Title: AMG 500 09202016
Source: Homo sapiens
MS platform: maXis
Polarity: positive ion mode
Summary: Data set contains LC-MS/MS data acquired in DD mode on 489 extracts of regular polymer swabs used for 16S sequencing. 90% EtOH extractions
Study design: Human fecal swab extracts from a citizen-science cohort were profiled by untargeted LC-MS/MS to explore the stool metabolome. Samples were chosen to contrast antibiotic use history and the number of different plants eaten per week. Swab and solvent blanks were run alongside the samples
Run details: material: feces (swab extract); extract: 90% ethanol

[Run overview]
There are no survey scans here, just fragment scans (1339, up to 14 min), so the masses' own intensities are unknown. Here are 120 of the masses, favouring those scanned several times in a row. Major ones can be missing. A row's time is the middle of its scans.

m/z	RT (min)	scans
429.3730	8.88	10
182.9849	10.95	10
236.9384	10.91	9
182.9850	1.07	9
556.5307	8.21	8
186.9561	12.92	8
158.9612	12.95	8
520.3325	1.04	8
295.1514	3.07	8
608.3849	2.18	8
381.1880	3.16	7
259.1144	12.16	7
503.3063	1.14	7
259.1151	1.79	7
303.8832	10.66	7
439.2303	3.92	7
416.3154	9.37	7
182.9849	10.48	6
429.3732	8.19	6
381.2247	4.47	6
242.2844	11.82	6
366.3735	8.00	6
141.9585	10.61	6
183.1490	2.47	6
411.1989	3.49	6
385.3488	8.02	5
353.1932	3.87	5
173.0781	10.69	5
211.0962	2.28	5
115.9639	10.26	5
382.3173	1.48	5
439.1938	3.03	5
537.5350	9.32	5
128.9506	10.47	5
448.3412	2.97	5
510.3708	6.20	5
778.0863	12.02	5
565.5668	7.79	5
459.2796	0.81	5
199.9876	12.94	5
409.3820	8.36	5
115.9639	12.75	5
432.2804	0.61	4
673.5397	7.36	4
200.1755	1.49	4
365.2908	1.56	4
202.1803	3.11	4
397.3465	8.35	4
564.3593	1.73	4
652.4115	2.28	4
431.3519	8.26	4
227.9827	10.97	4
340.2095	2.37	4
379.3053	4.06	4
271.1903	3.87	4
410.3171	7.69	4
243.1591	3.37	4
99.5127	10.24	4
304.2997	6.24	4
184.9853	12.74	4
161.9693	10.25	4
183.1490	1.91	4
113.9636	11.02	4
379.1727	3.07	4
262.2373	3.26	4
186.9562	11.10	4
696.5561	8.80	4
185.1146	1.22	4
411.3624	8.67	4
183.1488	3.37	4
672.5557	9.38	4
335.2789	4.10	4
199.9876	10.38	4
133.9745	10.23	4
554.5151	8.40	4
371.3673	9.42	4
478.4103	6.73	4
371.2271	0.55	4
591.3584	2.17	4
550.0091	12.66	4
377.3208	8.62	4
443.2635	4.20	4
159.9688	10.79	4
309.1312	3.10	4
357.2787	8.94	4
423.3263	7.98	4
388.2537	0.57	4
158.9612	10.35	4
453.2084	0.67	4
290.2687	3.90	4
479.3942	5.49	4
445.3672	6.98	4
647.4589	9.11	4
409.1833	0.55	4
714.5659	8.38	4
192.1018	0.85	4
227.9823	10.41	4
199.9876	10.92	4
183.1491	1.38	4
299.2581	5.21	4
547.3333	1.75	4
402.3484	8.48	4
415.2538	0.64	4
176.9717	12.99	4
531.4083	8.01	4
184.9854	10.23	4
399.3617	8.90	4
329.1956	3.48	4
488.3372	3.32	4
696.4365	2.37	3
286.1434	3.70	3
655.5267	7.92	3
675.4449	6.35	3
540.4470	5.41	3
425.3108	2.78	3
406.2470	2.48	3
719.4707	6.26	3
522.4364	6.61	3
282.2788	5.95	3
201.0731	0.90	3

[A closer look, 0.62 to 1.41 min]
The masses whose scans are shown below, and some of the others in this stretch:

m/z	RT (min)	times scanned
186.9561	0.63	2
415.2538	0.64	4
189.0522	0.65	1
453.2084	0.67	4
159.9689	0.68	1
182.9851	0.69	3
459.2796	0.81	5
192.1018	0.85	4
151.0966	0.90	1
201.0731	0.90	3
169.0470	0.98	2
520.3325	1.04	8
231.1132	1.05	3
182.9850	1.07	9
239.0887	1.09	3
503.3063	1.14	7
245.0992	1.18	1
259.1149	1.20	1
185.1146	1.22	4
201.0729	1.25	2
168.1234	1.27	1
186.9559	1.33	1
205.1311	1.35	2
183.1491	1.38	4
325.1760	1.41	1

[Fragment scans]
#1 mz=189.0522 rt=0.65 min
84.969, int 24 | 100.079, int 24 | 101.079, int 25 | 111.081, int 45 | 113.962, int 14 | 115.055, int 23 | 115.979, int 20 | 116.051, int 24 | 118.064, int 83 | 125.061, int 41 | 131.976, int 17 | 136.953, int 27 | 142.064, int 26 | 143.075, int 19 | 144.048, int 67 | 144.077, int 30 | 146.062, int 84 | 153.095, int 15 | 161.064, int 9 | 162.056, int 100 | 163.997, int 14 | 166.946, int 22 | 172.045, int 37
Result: Tentative composition C9H10NaO3+. This ion alone may not settle the call. Some main peaks are unassigned, so the spectrum may be mixed.

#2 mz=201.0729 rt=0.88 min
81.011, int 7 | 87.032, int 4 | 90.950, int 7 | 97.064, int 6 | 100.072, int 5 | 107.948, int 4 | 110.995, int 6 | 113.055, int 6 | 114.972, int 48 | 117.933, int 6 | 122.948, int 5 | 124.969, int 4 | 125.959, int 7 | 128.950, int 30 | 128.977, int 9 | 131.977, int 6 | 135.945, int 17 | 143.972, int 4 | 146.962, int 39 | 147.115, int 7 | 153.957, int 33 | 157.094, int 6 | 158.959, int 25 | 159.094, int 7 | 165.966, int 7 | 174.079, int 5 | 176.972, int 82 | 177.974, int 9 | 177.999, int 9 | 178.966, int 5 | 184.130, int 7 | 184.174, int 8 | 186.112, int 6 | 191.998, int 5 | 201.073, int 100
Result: Reads as inorganic or metal-containing ion. Confidence 0.80.

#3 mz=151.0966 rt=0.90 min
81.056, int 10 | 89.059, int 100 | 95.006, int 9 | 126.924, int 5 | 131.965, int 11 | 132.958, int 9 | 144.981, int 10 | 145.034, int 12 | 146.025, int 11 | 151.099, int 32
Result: C6H15O4+; most likely C6H14O4 as [M+H]+. No structure assigned. Confidence 0.98.
Possible structures for C6H14O4 [M+H]+ (probability): Triethylene glycol, OCCOCCOCCO 49%; something else 51%

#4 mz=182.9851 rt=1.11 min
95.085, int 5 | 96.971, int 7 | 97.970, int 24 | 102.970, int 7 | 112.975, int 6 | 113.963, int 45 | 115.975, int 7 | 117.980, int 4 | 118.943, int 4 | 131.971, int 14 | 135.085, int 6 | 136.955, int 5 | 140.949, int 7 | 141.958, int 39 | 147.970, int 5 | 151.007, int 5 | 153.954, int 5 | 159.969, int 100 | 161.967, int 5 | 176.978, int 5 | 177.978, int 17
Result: Reads as inorganic or metal-containing ion. Confidence 0.80.

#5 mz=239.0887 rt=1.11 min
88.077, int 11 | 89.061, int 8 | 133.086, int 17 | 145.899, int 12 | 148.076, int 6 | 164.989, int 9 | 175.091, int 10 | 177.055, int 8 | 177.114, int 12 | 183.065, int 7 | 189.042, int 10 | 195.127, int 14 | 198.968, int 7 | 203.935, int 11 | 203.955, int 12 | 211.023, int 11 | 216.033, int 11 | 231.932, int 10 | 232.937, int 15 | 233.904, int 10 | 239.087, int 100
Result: Tentative composition C10H16NaO5+. This spectrum alone may not be enough to confirm it.

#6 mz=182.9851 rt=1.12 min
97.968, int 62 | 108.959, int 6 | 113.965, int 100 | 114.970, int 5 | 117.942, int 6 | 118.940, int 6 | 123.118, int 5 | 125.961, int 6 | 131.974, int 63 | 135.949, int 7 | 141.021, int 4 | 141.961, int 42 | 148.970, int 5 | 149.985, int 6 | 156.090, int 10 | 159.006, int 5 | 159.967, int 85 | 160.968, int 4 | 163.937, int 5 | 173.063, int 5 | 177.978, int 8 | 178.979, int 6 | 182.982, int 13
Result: Reads as inorganic or metal-containing ion. Confidence 0.80.

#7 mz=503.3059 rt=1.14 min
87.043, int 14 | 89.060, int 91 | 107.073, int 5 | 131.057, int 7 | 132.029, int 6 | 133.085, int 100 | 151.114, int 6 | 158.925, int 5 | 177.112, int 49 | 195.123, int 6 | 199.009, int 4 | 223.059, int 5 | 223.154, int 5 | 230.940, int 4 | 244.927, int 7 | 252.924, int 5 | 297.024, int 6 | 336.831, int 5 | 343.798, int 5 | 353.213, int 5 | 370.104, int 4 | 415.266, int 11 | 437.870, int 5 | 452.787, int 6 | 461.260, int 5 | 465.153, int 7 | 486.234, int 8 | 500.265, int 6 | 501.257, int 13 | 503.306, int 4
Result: [M+H]+ of C22H46O12, probably undecaethylene glycol, OCCOCCOCCOCCOCCOCCOCCOCCOCCOCCOCCO. Confidence 0.83.
Possible structures for C22H46O12 [M+H]+ (probability): undecaethylene glycol, OCCOCCOCCOCCOCCOCCOCCOCCOCCOCCOCCO 83%; something else 17%

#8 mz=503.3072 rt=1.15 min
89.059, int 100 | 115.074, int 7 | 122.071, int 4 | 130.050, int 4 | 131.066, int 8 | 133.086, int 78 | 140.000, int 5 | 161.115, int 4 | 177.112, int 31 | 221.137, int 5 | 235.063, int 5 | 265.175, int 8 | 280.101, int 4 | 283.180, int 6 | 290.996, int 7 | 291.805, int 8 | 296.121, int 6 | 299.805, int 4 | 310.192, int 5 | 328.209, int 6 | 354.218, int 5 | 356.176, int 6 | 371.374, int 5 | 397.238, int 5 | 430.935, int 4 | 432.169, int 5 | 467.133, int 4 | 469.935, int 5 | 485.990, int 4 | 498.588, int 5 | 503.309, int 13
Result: [M+H]+ of C22H46O12, probably undecaethylene glycol, OCCOCCOCCOCCOCCOCCOCCOCCOCCOCCOCCO. Confidence 0.82.
Possible structures for C22H46O12 [M+H]+ (probability): undecaethylene glycol, OCCOCCOCCOCCOCCOCCOCCOCCOCCOCCOCCO 82%; something else 18%

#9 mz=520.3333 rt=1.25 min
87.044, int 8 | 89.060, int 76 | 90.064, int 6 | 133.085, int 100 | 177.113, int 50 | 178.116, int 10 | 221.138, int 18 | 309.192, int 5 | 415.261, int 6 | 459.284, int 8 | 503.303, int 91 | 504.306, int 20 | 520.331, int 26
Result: [M+NH4]+ of C22H46O12, probably undecaethylene glycol, OCCOCCOCCOCCOCCOCCOCCOCCOCCOCCOCCO. Confidence 0.85. Class: Organooxygen compounds.
Possible structures for C22H46O12 [M+NH4]+ (probability): undecaethylene glycol, OCCOCCOCCOCCOCCOCCOCCOCCOCCOCCOCCO 85%; something else 15%

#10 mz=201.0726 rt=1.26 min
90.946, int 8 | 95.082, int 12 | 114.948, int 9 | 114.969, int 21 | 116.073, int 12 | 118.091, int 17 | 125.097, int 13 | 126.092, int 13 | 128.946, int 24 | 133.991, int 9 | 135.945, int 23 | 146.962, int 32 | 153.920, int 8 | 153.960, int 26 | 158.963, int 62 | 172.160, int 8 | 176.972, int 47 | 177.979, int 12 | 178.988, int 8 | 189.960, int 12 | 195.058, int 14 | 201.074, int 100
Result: Reads as inorganic or metal-containing ion. A better scan would help confirm this. Confidence 0.78.

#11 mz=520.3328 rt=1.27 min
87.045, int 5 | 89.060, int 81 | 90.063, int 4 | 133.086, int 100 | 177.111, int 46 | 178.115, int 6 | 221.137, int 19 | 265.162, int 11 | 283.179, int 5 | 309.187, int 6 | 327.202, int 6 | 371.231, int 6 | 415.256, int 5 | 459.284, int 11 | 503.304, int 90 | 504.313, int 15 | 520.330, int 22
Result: [M+NH4]+ of C22H46O12, probably undecaethylene glycol, OCCOCCOCCOCCOCCOCCOCCOCCOCCOCCOCCO. Confidence 0.85. Class: Organooxygen compounds.
Possible structures for C22H46O12 [M+NH4]+ (probability): undecaethylene glycol, OCCOCCOCCOCCOCCOCCOCCOCCOCCOCCOCCO 85%; something else 15%

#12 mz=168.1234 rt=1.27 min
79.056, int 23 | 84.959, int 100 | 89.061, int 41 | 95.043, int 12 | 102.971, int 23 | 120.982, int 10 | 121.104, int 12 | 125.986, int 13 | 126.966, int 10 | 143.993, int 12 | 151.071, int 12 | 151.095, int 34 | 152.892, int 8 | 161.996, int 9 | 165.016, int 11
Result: Tentative composition C6H18NO4+. This spectrum alone may not be enough to confirm it. Some main peaks are unassigned, so the spectrum may be mixed.

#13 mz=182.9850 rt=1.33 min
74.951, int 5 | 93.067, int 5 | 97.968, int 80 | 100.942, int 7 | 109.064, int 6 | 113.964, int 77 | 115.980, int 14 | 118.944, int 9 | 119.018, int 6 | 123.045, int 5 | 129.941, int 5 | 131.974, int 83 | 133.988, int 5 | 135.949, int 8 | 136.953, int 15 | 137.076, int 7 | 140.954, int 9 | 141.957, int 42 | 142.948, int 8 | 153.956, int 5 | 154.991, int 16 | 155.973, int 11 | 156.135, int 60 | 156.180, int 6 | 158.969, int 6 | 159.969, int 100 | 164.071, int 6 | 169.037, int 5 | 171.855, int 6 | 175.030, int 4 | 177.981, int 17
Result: Reads as inorganic or metal-containing ion. Confidence 0.80.

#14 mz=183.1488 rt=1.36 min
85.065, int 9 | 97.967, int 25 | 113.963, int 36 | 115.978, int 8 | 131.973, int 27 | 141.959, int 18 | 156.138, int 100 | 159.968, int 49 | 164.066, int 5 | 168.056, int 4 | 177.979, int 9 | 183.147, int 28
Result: Mass differences fit HCN to 156.138. C10H19N2O+; most likely C10H18N2O as [M+H]+. No structure assigned. Some main peaks are unassigned, so the spectrum may be mixed.

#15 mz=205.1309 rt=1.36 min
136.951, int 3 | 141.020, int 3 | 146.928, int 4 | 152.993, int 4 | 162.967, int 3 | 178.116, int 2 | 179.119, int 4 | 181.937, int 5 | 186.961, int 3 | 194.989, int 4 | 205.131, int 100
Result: Comes out with scan 14, and together they fit one molecule, C10H18N2O, as [M+H]+ there and [M+Na]+ here. So this ion is probably C10H18N2NaO+.

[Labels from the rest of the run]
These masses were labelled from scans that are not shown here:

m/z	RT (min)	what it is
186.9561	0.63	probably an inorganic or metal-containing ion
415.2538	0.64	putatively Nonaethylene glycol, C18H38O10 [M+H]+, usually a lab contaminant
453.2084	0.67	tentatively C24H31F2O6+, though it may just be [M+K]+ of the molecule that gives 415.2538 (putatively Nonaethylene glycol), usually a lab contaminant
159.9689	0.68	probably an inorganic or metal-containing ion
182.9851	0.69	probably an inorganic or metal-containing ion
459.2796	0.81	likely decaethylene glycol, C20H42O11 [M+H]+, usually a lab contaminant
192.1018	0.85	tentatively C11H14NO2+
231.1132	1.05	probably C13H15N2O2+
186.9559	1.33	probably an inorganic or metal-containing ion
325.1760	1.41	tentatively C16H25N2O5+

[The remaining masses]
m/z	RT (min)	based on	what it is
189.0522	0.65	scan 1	tentatively C9H10NaO3+ (the spectrum may be mixed)
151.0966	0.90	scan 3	probably C6H14O4 [M+H]+
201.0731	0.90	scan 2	probably an inorganic or metal-containing ion
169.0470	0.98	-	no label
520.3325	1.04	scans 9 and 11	likely undecaethylene glycol, C22H46O12 [M+NH4]+, usually a lab contaminant
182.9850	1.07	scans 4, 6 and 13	probably an inorganic or metal-containing ion
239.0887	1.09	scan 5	tentatively C10H16NaO5+
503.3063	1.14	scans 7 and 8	likely undecaethylene glycol, C22H46O12 [M+H]+, usually a lab contaminant
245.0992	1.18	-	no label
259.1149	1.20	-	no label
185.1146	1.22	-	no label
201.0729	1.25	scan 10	probably an inorganic or metal-containing ion
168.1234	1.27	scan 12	tentatively C6H18NO4+ (the spectrum may be mixed)
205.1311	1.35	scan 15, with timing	probably [M+Na]+ of the molecule that gives 183.1491 (C10H18N2O)
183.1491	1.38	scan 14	probably C10H18N2O [M+H]+ (the spectrum may be mixed)

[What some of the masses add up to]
- At 1.38 min, 2 masses probably come from one molecule, C10H18N2O: 183.1491 [M+H]+ and 205.1311 [M+Na]+.